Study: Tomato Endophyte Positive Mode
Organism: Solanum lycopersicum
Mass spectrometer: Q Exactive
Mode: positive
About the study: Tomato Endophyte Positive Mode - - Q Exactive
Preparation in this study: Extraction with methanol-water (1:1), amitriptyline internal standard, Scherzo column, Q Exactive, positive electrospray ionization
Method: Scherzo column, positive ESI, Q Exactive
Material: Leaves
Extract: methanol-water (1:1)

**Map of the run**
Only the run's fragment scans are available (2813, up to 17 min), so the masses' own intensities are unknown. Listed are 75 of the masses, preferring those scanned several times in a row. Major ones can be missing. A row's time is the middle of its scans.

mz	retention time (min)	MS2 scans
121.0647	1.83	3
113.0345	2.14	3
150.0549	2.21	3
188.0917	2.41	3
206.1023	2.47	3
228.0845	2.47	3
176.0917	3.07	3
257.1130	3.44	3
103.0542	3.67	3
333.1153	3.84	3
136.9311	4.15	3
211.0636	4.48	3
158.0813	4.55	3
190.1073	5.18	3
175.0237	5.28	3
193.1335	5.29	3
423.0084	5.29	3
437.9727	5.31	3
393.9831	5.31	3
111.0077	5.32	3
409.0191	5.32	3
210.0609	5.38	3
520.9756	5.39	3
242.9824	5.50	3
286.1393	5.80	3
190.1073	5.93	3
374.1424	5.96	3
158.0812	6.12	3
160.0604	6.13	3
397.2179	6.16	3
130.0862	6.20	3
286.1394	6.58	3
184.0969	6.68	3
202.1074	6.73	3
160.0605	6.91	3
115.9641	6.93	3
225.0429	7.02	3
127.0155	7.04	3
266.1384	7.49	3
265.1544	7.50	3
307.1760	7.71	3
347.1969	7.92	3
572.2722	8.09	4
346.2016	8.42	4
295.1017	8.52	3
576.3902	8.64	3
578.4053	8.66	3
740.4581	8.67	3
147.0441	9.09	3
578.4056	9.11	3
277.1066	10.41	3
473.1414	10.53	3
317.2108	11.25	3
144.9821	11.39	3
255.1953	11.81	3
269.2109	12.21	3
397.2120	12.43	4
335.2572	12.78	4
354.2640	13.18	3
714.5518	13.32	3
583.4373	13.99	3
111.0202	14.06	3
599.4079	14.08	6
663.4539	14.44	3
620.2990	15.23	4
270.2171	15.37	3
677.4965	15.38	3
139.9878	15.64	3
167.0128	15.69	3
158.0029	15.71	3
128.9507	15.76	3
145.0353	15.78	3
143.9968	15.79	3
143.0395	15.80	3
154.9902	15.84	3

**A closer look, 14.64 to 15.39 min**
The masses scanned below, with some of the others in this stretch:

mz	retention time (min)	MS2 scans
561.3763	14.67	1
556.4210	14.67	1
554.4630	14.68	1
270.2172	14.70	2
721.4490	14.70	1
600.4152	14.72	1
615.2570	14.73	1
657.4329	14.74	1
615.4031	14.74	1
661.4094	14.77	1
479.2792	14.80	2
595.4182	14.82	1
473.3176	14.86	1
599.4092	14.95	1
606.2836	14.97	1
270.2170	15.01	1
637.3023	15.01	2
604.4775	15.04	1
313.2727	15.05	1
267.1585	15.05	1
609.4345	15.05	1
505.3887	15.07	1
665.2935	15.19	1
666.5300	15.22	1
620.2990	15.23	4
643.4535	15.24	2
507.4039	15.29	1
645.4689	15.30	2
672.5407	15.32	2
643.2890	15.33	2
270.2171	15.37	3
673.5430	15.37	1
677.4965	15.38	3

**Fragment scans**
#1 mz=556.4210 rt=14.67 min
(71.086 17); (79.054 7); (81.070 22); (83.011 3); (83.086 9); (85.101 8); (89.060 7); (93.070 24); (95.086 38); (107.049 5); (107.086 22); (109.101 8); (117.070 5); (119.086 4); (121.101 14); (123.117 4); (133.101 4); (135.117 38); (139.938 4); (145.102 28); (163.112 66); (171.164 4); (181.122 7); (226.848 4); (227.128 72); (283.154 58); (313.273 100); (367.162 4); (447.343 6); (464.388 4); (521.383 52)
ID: Likely formula C31H54O7 ([M+NH4]+, ion C31H58NO7+).
Peak assignments: 71.086 C5H11+; 79.054 C6H7+; 81.070 C6H9+; 83.086 C6H11+; 85.101 C6H13+; 93.070 C7H9+; 95.086 C7H11+; 107.049 C7H7O+; 107.086 C8H11+; 109.101 C8H13+; 117.070 C9H9+; 119.086 C9H11+; 121.101 C9H13+; 123.117 C9H15+; 133.101 C10H13+; 135.117 C10H15+; 145.102 C11H13+; 163.112 C11H15O+; 181.122 C11H17O2+; 227.128 C12H19O4+; 283.154 C15H23O5+; 313.273 C19H37O3+; 521.383 C31H53O6+ (H2O + NH3 lost)

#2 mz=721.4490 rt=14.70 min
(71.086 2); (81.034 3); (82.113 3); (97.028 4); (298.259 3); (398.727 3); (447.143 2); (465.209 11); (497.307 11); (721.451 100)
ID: Small ions: 97.028 C5H5O2+, 81.034 C5H5O+, 71.086 C5H11+. No formula scored well. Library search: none.

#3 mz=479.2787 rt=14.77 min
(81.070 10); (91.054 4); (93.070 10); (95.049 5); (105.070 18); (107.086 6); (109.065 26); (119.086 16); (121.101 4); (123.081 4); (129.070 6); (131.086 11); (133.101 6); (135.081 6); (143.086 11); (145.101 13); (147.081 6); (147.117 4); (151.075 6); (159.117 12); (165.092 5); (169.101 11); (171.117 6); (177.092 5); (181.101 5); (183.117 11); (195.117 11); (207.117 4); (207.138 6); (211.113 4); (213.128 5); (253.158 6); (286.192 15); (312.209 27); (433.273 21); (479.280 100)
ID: The ion is C30H39O5+.
Peak assignments: 81.070 C6H9+; 91.054 C7H7+; 93.070 C7H9+; 95.049 C6H7O+; 105.070 C8H9+; 107.086 C8H11+; 109.065 C7H9O+; 119.086 C9H11+; 121.101 C9H13+; 123.081 C8H11O+; 129.070 C10H9+; 131.086 C10H11+; 133.101 C10H13+; 135.081 C9H11O+; 143.086 C11H11+; 145.101 C11H13+; 147.081 C10H11O+; 147.117 C11H15+; 151.075 C9H11O2+; 159.117 C12H15+; 165.092 C10H13O2+; 169.101 C13H13+; 171.117 C13H15+; 177.092 C11H13O2+; 181.101 C14H13+; 183.117 C14H15+; 195.117 C15H15+; 207.117 C16H15+; 207.138 C13H19O2+; 213.128 C15H17O+; 253.158 C18H21O+; 286.192 C19H26O2+•; 312.209 C21H28O2+•; 433.273 C29H37O3+ (CH2O2 lost); 479.280 C30H39O5+ precursor

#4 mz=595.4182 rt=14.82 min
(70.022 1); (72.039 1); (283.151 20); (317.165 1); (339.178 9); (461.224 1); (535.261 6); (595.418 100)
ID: Likely formula C32H60O8 ([M+Na]+, ion C32H60NaO8+).
Peak assignments: 283.151 C13H24NaO5+; 339.178 C16H28NaO6+; 595.418 C32H60NaO8+ precursor

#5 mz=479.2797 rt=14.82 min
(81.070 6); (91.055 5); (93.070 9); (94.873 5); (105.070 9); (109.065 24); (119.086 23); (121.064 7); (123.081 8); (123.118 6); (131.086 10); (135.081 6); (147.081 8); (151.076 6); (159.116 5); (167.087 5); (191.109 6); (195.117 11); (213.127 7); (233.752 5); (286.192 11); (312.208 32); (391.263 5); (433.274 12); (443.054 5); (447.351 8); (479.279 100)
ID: Best ion formula, uncertain: C30H39O5+.
Peak assignments: 81.070 C6H9+; 91.055 C7H7+; 93.070 C7H9+; 105.070 C8H9+; 109.065 C7H9O+; 119.086 C9H11+; 121.064 C8H9O+; 123.081 C8H11O+; 123.118 C9H15+; 131.086 C10H11+; 135.081 C9H11O+; 147.081 C10H11O+; 151.076 C9H11O2+; 159.116 C12H15+; 195.117 C15H15+; 213.127 C15H17O+; 286.192 C19H26O2+•; 312.208 C21H28O2+•; 391.263 C27H35O2+ (C3H4O3 lost); 433.274 C29H37O3+ (CH2O2 lost); 479.279 C30H39O5+ precursor

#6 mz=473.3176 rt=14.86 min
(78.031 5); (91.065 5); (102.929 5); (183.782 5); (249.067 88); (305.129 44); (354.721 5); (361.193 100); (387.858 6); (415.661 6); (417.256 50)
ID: Likely formula C29H45O3P ([M+H]+, ion C29H46O3P+).
Peak assignments: 249.067 C13H14O3P+; 305.129 C17H22O3P+ (C12H24 lost); 361.193 C21H30O3P+ (C8H16 lost); 417.256 C25H38O3P+ (C4H8 lost)
Candidates for C29H45O3P [M+H]+, with the chance of each: CC(C)(C)c1ccc(OP(C)(=O)Oc2ccc(C(C)(C)C)cc2C(C)(C)C)c(C(C)(C)C)c1, p=25%; bis(2,4-ditert-butylphenyl) methyl phosphite, COP(Oc1ccc(C(C)(C)C)cc1C(C)(C)C)Oc1ccc(C(C)(C)C)cc1C(C)(C)C, p=14%; Cc1cc(C(C)(C)C)c(OP(O)Oc2ccc(C(C)(C)C)cc2C(C)(C)C)c(C(C)(C)C)c1, p=11%; not listed, p=50%

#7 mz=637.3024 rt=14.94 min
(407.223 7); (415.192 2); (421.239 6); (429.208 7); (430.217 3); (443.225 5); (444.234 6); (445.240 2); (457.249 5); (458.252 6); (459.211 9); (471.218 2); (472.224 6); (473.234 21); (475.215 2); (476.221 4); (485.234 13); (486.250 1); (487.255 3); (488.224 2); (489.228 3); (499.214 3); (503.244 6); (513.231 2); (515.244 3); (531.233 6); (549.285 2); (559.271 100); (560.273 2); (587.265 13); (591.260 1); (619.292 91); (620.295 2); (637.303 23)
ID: Likely formula C37H40N4O6 ([M+H]+, ion C37H41N4O6+).
Peak assignments: 444.234 C32H30NO+ (C5H11N3O5 lost); 457.249 C29H33N2O3+ (C8H8N2O3 lost); 472.224 C28H30N3O4+ (C9H11NO2 lost); 559.271 C35H35N4O3+ (C2H6O3 lost); 587.265 C36H35N4O4+; 619.292 C37H39N4O5+ (H2O lost); 637.303 C37H41N4O6+ precursor

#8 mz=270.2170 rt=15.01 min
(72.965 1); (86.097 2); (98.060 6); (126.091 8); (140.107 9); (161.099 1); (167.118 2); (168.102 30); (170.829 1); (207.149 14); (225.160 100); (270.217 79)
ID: Likely formula C14H27N3O2 ([M+H]+, ion C14H28N3O2+).
Peak assignments: 98.060 C5H8NO+ (C9H20N2O lost); 126.091 C7H12NO+ (C7H16N2O lost); 140.107 C8H14NO+ (C6H14N2O lost); 168.102 C9H14NO2+ (C5H14N2 lost); 207.149 C12H19N2O+; 225.160 C12H21N2O2+ (C2H7N lost); 270.217 C14H28N3O2+ precursor

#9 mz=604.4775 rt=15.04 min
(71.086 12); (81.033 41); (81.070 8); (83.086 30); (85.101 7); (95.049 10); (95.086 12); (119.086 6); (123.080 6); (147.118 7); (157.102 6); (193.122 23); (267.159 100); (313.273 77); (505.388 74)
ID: Precursor ion composition C33H66NO8+; no structure assigned.
Peak assignments: 71.086 C5H11+; 81.033 C5H5O+; 81.070 C6H9+; 83.086 C6H11+; 85.101 C6H13+; 95.049 C6H7O+; 95.086 C7H11+; 119.086 C9H11+; 123.080 C8H11O+; 147.118 C11H15+; 157.102 C12H13+; 193.122 C12H17O2+; 267.159 C15H23O4+; 313.273 C19H37O3+; 505.388 C31H53O5+

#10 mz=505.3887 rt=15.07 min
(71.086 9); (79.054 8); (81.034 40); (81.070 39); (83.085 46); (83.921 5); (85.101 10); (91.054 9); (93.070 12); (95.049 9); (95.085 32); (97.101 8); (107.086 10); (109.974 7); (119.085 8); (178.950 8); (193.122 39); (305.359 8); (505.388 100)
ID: Best ion formula, uncertain: C31H53O5+.
Peak assignments: 71.086 C5H11+; 79.054 C6H7+; 81.034 C5H5O+; 81.070 C6H9+; 83.085 C6H11+; 85.101 C6H13+; 91.054 C7H7+; 93.070 C7H9+; 95.049 C6H7O+; 95.085 C7H11+; 97.101 C7H13+; 107.086 C8H11+; 119.085 C9H11+; 193.122 C12H17O2+; 505.388 C31H53O5+ precursor

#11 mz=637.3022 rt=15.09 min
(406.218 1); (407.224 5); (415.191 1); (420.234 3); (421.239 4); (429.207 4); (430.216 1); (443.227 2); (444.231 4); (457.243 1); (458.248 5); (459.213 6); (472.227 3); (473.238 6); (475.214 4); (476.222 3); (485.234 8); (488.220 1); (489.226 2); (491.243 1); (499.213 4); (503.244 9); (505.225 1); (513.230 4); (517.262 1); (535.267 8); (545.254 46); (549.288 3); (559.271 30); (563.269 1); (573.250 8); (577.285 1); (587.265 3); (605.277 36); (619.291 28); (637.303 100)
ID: Best ion formula, uncertain: C37H41N4O6+. A better scan would help confirm this.
Peak assignments: 420.234 C30H30NO+; 444.231 C32H30NO+ (C5H11N3O5 lost); 458.248 C33H32NO+ (C4H9N3O5 lost); 472.227 C33H30NO2+ (C4H11N3O4 lost); 473.238 C24H33N4O6+ (C13H8 lost); 476.222 C32H30NO3+ (C5H11N3O3 lost); 499.213 C31H31O6+ (C6H10N4 lost); 535.267 C30H37N3O6+•; 545.254 C34H33N4O3+ (C3H8O3 lost); 559.271 C35H35N4O3+ (C2H6O3 lost); 573.250 C35H33N4O4+; 587.265 C36H35N4O4+; 605.277 C36H37N4O5+ (CH4O lost); 619.291 C37H39N4O5+ (H2O lost); 637.303 C37H41N4O6+ precursor

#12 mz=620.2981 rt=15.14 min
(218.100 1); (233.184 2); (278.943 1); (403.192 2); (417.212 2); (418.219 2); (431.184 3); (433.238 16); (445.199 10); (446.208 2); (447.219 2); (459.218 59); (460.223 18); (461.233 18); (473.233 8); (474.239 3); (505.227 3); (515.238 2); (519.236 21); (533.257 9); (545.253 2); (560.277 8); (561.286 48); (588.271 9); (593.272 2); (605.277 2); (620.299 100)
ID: Losses from the precursor: CH4O to 588.271, C2H4O2 to 560.277. No formula scored well. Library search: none.

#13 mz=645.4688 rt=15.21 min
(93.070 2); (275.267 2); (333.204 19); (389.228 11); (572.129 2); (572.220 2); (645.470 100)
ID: Best ion formula, uncertain: C37H66NaO7+. A better scan would help confirm this.
Peak assignments: 93.070 C7H9+; 333.204 C18H30NaO4+; 645.470 C37H66NaO7+ precursor
Candidates for C37H66O7 [M+Na]+, with the chance of each: Bullatacin, CCCCCCCCCCC(O)C1CCC(C2CCC(C(O)CCCCCCCCCCC(O)CC3=CC(C)OC3=O)O2)O1, p=20%; not listed, p=80%

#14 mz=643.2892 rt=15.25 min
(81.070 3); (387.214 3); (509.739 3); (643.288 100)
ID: Likely formula C37H40N4O5 ([M+Na]+, ion C37H40N4NaO5+). Another ion of the same compound would help confirm this.
Peak assignments: 81.070 C6H9+; 643.288 C37H40N4NaO5+ precursor

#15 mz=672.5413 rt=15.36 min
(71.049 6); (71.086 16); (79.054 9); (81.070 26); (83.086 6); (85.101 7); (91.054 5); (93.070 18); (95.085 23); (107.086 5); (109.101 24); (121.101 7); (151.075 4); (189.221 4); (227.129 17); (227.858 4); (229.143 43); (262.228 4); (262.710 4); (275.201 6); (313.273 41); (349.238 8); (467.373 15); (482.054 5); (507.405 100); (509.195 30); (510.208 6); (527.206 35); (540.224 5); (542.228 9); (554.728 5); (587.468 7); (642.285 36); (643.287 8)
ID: Likely formula C38H70O8 ([M+NH4]+, ion C38H74NO8+).
Peak assignments: 71.049 C4H7O+; 71.086 C5H11+; 79.054 C6H7+; 81.070 C6H9+; 83.086 C6H11+; 85.101 C6H13+; 91.054 C7H7+; 93.070 C7H9+; 95.085 C7H11+; 107.086 C8H11+; 109.101 C8H13+; 121.101 C9H13+; 227.129 C12H19O4+; 229.143 C12H21O4+; 275.201 C18H27O2+; 313.273 C19H37O3+; 349.238 C21H33O4+; 467.373 C28H51O5+; 587.468 C37H63O5+

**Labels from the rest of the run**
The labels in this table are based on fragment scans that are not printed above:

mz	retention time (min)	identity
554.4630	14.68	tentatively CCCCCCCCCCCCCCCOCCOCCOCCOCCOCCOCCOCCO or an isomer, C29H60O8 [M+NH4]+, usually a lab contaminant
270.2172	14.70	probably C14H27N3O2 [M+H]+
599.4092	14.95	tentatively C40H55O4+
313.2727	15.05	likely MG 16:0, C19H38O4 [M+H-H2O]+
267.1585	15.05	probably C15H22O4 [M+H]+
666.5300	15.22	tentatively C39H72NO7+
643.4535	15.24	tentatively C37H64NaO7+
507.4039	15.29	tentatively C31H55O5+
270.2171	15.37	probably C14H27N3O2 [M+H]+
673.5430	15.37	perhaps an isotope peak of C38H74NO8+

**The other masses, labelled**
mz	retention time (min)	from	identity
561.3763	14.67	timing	probably [M+Na]+ of the molecule that gives 556.4210 (C31H54O7)
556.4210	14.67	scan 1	probably C31H54O7 [M+NH4]+
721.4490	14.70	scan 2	unknown
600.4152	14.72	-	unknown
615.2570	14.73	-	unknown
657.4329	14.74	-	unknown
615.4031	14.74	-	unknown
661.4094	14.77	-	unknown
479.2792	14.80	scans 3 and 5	C30H39O5+
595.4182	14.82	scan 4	probably C32H60O8 [M+Na]+
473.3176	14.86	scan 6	probably C29H45O3P [M+H]+
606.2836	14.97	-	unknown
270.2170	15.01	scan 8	probably C14H27N3O2 [M+H]+
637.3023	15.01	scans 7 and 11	probably C37H40N4O6 [M+H]+
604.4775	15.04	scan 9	C33H66NO8+
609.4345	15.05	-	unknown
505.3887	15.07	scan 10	tentatively C31H53O5+
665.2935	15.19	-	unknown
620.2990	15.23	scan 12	unknown
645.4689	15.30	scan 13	tentatively C37H66NaO7+
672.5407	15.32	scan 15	probably C38H70O8 [M+NH4]+
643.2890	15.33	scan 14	probably C37H40N4O5 [M+Na]+
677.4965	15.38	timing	probably [M+Na]+ of the molecule that gives 672.5407 (C38H70O8)

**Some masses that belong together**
- At 14.67 min, 2 masses probably come from one molecule, C31H54O7: 556.4210 [M+NH4]+ and 561.3763 [M+Na]+.
- At 15.32 min, 2 masses probably come from one molecule, C38H70O8: 672.5407 [M+NH4]+ and 677.4965 [M+Na]+.